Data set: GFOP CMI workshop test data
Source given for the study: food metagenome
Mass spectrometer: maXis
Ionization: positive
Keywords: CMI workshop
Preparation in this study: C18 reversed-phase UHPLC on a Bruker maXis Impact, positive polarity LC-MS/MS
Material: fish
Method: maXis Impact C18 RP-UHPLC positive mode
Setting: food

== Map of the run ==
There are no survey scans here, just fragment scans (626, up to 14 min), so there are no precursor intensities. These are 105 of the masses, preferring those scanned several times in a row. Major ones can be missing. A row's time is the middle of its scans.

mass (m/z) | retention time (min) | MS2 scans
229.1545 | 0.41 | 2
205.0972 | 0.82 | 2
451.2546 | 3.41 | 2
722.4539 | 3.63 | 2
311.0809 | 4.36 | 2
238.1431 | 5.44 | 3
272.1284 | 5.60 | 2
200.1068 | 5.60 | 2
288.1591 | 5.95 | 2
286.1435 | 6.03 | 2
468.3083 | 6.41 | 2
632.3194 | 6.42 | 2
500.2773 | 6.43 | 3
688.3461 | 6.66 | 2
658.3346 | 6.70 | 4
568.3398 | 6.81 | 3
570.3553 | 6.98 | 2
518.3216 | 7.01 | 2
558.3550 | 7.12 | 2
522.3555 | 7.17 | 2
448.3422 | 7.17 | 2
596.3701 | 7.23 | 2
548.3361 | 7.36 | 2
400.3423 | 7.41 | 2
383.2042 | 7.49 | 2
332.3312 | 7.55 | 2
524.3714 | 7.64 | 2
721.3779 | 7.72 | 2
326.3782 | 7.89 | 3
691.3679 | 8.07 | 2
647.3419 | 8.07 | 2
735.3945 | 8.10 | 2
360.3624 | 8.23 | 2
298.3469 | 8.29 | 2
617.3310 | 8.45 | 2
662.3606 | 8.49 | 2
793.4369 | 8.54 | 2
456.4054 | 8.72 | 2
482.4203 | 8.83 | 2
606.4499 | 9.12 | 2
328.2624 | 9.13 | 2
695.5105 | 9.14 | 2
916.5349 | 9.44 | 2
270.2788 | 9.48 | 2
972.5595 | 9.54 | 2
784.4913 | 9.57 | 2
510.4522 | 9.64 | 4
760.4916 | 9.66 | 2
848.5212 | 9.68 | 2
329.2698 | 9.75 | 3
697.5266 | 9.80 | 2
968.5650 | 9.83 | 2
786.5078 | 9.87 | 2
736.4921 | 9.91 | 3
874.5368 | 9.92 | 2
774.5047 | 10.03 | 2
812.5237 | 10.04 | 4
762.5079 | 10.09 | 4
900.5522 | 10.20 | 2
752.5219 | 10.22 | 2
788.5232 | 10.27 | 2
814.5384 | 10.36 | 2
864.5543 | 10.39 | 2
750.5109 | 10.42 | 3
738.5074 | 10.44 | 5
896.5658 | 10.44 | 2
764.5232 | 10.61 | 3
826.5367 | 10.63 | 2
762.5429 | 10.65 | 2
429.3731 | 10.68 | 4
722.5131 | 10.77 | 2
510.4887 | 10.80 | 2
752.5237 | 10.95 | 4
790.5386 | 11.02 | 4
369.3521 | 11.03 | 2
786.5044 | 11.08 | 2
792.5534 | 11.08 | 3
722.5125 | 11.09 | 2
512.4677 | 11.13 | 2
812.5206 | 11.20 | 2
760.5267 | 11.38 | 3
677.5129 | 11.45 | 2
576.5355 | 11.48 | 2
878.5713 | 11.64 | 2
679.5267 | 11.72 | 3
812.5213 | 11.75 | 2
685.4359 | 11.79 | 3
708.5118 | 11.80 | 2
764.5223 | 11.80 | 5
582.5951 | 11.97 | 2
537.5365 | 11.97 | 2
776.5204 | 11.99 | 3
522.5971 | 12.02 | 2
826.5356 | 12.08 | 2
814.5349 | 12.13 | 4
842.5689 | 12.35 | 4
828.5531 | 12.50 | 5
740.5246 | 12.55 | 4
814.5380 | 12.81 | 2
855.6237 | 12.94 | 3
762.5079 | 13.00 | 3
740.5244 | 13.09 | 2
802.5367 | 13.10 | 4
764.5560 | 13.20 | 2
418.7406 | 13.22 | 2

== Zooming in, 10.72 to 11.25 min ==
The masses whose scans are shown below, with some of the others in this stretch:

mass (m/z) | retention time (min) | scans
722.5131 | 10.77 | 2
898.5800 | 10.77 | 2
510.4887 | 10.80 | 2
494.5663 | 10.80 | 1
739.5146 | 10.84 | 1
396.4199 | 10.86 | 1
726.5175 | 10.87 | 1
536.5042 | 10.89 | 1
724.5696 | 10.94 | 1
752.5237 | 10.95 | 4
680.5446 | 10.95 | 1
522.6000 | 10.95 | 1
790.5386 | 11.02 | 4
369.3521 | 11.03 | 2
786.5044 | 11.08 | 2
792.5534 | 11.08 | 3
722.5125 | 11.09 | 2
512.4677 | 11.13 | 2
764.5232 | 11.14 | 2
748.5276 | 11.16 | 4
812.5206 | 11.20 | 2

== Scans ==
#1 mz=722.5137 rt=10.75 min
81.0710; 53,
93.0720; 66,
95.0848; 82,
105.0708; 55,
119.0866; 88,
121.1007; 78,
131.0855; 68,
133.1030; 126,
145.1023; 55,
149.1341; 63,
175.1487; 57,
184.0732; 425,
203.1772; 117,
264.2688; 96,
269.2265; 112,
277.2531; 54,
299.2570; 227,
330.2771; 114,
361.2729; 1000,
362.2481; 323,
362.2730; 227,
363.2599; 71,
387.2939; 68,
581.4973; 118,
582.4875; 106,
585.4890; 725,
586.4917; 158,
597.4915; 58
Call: Ion formula probably C41H73NO7P+. Likely class: Glycerophospholipids.
Annotated peaks: 585.4890: C38H65O4+ | 362.2481: C25H32NO+ | 361.2729: C23H37O3+ | 277.2531: C19H33O+ | 269.2265: C20H29+ | 264.2688: C18H34N+ | 175.1487: C13H19+ | 145.1023: C11H13+ | 131.0855: C10H11+ | 121.1007: C9H13+ | 119.0866: C9H11+ | 105.0708: C8H9+ | 95.0848: C7H11+

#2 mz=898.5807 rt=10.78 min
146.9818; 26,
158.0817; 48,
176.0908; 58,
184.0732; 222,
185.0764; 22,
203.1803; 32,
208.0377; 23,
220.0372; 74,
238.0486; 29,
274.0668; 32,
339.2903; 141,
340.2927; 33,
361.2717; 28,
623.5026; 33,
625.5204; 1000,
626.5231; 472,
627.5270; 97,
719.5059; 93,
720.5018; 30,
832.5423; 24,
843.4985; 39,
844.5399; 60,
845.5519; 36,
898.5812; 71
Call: Ion formula probably C48H85NO12P+.
Annotated peaks: 898.5812: C48H85NO12P+ (precursor) | 719.5059: C35H76O12P+ | 625.5204: C41H69O4+ | 339.2903: C21H39O3+ | 220.0372: C7H11NO5P+ | 158.0817: C7H12NO3+

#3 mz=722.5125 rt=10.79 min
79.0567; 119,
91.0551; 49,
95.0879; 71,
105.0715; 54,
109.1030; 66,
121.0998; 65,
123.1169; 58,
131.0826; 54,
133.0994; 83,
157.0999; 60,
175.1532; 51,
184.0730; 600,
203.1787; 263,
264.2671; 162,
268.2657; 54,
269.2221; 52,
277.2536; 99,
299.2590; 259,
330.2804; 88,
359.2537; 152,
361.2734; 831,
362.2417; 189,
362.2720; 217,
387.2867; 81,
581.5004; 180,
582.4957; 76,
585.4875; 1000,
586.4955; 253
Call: Ion formula probably C41H73NO7P+. Likely class: Glycerophospholipids.
Annotated peaks: 586.4955: C34H69NO4P+ | 585.4875: C38H65O4+ | 361.2734: C23H37O3+ | 330.2804: C22H36NO+ | 299.2590: C18H35O3+ | 277.2536: C19H33O+ | 203.1787: C15H23+ | 123.1169: C9H15+ | 91.0551: C7H7+

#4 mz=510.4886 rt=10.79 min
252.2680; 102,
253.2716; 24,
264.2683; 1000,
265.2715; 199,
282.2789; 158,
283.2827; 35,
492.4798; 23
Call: Cer 18:1;O2/14:0, C32H63NO3, [M+H]+; ceramide by its class-specific fragments. Double-bond positions are not determined.
Annotated peaks: 282.2789: C18H36NO+ | 264.2683: C18H34N+ | 252.2680: C17H34N+

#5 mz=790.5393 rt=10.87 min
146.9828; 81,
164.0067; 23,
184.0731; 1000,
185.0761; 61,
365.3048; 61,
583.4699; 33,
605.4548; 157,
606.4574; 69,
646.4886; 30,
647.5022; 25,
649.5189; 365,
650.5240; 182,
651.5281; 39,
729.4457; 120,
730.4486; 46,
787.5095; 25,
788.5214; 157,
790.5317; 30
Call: The ion is C45H77NO8P+.
Annotated peaks: 790.5317: C45H77NO8P+ (precursor) | 649.5189: C43H69O4+ | 605.4548: C33H66O7P+ | 365.3048: C23H41O3+

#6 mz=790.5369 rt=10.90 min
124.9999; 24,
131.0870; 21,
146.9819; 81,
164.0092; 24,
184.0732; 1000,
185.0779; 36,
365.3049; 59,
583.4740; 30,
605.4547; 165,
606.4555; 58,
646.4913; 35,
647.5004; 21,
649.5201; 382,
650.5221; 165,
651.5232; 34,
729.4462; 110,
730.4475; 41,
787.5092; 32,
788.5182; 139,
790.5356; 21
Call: The ion is C45H77NO8P+. Likely class: Glycerophospholipids.
Annotated peaks: 790.5356: C45H77NO8P+ (precursor) | 649.5201: C43H69O4+ | 605.4547: C33H66O7P+ | 365.3049: C23H41O3+

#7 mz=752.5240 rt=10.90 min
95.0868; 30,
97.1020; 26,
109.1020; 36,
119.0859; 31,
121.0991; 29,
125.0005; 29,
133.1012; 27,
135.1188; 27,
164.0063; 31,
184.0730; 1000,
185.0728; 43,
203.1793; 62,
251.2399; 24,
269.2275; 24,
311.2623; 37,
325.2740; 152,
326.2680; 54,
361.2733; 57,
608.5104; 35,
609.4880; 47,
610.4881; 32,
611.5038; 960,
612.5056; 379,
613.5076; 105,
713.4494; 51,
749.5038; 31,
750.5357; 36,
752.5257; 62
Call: The ion is C42H75NO8P+. Likely class: Glycerophospholipids.
Annotated peaks: 752.5257: C42H75NO8P+ (precursor) | 611.5038: C40H67O4+ | 361.2733: C23H37O3+ | 325.2740: C20H37O3+ | 203.1793: C15H23+

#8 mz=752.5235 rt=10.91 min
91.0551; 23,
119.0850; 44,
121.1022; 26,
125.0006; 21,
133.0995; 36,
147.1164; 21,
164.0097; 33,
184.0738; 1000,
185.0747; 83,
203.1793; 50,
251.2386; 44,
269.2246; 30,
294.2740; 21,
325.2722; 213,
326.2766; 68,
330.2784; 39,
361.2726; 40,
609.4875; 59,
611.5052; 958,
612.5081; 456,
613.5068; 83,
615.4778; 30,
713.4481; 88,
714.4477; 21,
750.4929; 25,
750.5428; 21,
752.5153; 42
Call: The ion is C42H75NO8P+. Likely class: Glycerophospholipids.
Annotated peaks: 752.5153: C42H75NO8P+ (precursor) | 611.5052: C40H67O4+ | 203.1793: C15H23+ | 119.0850: C9H11+

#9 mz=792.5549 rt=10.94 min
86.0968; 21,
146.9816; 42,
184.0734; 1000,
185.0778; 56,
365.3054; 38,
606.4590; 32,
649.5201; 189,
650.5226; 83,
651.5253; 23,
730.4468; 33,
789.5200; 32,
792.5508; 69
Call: Ion formula probably C45H79NO8P+.
Annotated peaks: 792.5508: C45H79NO8P+ (precursor) | 649.5201: C43H69O4+

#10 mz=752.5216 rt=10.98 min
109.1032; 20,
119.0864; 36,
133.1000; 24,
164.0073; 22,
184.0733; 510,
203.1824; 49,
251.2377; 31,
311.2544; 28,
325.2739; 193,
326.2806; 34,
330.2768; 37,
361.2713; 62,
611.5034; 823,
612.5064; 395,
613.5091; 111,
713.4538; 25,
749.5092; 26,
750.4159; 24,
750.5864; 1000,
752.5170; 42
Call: The ion is C42H75NO8P+.
Annotated peaks: 752.5170: C42H75NO8P+ (precursor) | 611.5034: C40H67O4+ | 325.2739: C20H37O3+

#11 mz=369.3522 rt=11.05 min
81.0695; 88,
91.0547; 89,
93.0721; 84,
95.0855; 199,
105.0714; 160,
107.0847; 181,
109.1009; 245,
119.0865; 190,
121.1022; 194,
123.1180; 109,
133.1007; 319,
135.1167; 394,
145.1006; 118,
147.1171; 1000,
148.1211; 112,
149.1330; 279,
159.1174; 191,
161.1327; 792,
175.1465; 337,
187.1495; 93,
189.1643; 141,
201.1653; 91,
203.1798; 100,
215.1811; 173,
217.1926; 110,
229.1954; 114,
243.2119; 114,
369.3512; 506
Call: The ion is C27H45+.
Annotated peaks: 369.3512: C27H45+ (precursor) | 243.2119: C18H27+ | 229.1954: C17H25+ | 203.1798: C15H23+ | 189.1643: C14H21+ | 161.1327: C12H17+ | 159.1174: C12H15+ | 149.1330: C11H17+ | 147.1171: C11H15+ | 145.1006: C11H13+ | 135.1167: C10H15+ | 133.1007: C10H13+ | 121.1022: C9H13+ | 119.0865: C9H11+ | 109.1009: C8H13+ | 107.0847: C8H11+ | 95.0855: C7H11+ | 91.0547: C7H7+ | 81.0695: C6H9+

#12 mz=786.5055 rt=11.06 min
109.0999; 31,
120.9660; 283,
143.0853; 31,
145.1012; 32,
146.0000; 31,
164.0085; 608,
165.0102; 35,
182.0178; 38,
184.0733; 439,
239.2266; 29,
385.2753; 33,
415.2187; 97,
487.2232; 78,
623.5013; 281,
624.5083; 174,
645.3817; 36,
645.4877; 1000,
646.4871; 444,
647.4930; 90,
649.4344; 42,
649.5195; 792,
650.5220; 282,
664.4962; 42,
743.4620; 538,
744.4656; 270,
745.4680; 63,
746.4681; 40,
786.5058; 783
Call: The ion is C43H74NNaO8P+. Likely class: Glycerophospholipids.
Annotated peaks: 786.5058: C43H74NNaO8P+ (precursor) | 743.4620: C41H69NaO8P+ | 487.2232: C25H37NaO6P+ | 164.0085: C2H8NNaO4P+

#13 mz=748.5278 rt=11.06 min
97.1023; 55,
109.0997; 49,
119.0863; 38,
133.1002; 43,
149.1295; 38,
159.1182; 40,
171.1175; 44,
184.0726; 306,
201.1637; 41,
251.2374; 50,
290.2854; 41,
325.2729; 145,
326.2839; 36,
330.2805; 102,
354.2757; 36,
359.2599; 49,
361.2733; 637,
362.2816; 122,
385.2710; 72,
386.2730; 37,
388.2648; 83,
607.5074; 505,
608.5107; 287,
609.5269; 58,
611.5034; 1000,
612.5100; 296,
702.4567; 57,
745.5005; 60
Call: The ion is C43H75NO7P+.
Annotated peaks: 612.5100: C36H71NO4P+ | 609.5269: C41H69O3+ | 388.2648: C27H34NO+ | 385.2710: C18H42O6P+ | 362.2816: C19H41NO3P+ | 361.2733: C23H37O3+ | 330.2805: C22H36NO+ | 325.2729: C20H37O3+ | 290.2854: C20H36N+ | 251.2374: C17H31O+ | 201.1637: C15H21+ | 171.1175: C13H15+

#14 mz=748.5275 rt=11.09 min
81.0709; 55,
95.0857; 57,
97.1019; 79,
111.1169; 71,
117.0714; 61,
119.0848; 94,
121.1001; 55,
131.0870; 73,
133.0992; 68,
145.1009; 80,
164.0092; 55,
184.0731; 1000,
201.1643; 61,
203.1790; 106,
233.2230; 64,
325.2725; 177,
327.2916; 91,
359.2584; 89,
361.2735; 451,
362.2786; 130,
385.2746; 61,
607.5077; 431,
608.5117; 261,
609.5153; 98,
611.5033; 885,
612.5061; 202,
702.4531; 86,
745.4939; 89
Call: The ion is C43H75NO7P+. Likely class: Glycerophospholipids.
Annotated peaks: 385.2746: C25H37O3+ | 361.2735: C23H37O3+ | 359.2584: C23H35O3+ | 203.1790: C15H23+ | 201.1643: C15H21+ | 145.1009: C11H13+ | 119.0848: C9H11+ | 111.1169: C8H15+ | 97.1019: C7H13+ | 95.0857: C7H11+ | 81.0709: C6H9+

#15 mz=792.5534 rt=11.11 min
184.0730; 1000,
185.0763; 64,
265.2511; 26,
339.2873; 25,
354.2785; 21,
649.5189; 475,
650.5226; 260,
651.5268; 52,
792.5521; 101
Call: The ion is C45H79NO8P+. Likely class: Glycerophospholipids.

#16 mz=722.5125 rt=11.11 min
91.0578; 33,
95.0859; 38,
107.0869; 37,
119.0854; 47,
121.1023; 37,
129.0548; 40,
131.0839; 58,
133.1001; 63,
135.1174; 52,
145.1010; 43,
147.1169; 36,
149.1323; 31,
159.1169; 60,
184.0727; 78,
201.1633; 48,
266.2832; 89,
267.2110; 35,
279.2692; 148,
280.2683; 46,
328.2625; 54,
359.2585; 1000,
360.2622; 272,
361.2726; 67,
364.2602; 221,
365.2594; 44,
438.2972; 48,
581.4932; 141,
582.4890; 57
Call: The ion is C41H73NO7P+.
Annotated peaks: 582.4890: C38H64NO3+ | 581.4932: C39H65O3+ | 438.2972: C21H45NO6P+ | 364.2602: C18H39NO4P+ | 359.2585: C23H35O3+ | 279.2692: C19H35O+ | 201.1633: C15H21+ | 159.1169: C12H15+ | 145.1010: C11H13+ | 135.1174: C10H15+ | 119.0854: C9H11+

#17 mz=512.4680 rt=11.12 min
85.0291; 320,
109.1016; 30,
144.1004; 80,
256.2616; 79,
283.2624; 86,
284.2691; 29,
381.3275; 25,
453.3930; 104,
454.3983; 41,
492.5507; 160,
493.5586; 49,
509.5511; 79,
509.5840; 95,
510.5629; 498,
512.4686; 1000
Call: The ion is C31H62NO4+.

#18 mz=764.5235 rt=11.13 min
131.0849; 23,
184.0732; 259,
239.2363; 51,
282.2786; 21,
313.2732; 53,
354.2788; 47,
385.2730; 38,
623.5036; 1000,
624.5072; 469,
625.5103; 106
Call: The ion is C43H75NO8P+. Likely class: Glycerophospholipids.
Annotated peaks: 623.5036: C41H67O4+ | 354.2788: C24H36NO+ | 313.2732: C19H37O3+ | 239.2363: C16H31O+

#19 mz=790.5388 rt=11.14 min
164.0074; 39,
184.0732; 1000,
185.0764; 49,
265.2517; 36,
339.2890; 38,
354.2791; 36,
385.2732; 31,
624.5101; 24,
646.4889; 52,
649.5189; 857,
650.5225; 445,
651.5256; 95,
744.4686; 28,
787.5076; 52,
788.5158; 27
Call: The ion is C45H77NO8P+. Likely class: Glycerophospholipids.
Annotated peaks: 649.5189: C43H69O4+

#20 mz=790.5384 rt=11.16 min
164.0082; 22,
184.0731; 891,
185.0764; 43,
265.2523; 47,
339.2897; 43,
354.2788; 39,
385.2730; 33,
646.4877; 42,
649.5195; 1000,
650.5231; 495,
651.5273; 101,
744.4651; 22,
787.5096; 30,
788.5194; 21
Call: The ion is C45H77NO8P+.
Annotated peaks: 649.5195: C43H69O4+ | 339.2897: C21H39O3+ | 265.2523: C18H33O+

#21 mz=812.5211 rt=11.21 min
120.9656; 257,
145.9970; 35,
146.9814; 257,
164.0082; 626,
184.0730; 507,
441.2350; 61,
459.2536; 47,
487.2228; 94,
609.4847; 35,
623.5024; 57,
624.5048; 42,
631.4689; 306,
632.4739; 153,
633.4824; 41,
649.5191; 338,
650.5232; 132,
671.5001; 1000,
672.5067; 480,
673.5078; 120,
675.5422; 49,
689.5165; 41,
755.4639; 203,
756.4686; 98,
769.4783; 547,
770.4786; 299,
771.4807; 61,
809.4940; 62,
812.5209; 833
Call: Ion formula probably C45H76NNaO8P+. Likely class: Glycerophospholipids.
Annotated peaks: 812.5209: C45H76NNaO8P+ (precursor) | 769.4783: C43H71NaO8P+ | 755.4639: C42H69NaO8P+ | 487.2228: C25H37NaO6P+ | 164.0082: C2H8NNaO4P+ | 146.9814: C2H5NaO4P+

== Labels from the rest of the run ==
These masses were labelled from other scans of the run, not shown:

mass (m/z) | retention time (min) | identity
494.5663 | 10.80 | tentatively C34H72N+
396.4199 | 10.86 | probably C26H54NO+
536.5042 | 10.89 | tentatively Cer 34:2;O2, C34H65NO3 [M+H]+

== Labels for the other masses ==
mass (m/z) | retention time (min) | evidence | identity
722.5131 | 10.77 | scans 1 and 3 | tentatively C41H73NO7P+
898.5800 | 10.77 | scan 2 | tentatively C48H85NO12P+
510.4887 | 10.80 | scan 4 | Cer 18:1;O2/14:0, C32H63NO3 [M+H]+
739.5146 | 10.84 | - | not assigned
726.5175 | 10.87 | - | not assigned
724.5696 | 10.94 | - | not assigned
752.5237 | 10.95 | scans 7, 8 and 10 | C42H75NO8P+
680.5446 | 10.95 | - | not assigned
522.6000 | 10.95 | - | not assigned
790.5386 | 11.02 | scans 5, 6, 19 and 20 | C45H77NO8P+
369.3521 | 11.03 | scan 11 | C27H45+
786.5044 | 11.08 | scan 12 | C43H74NNaO8P+
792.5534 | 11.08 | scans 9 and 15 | tentatively C45H79NO8P+
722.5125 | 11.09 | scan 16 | C41H73NO7P+
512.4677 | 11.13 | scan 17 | probably C31H62NO4+
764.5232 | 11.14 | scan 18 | C43H75NO8P+
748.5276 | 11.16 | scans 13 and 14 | C43H75NO7P+
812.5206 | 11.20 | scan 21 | tentatively C45H76NNaO8P+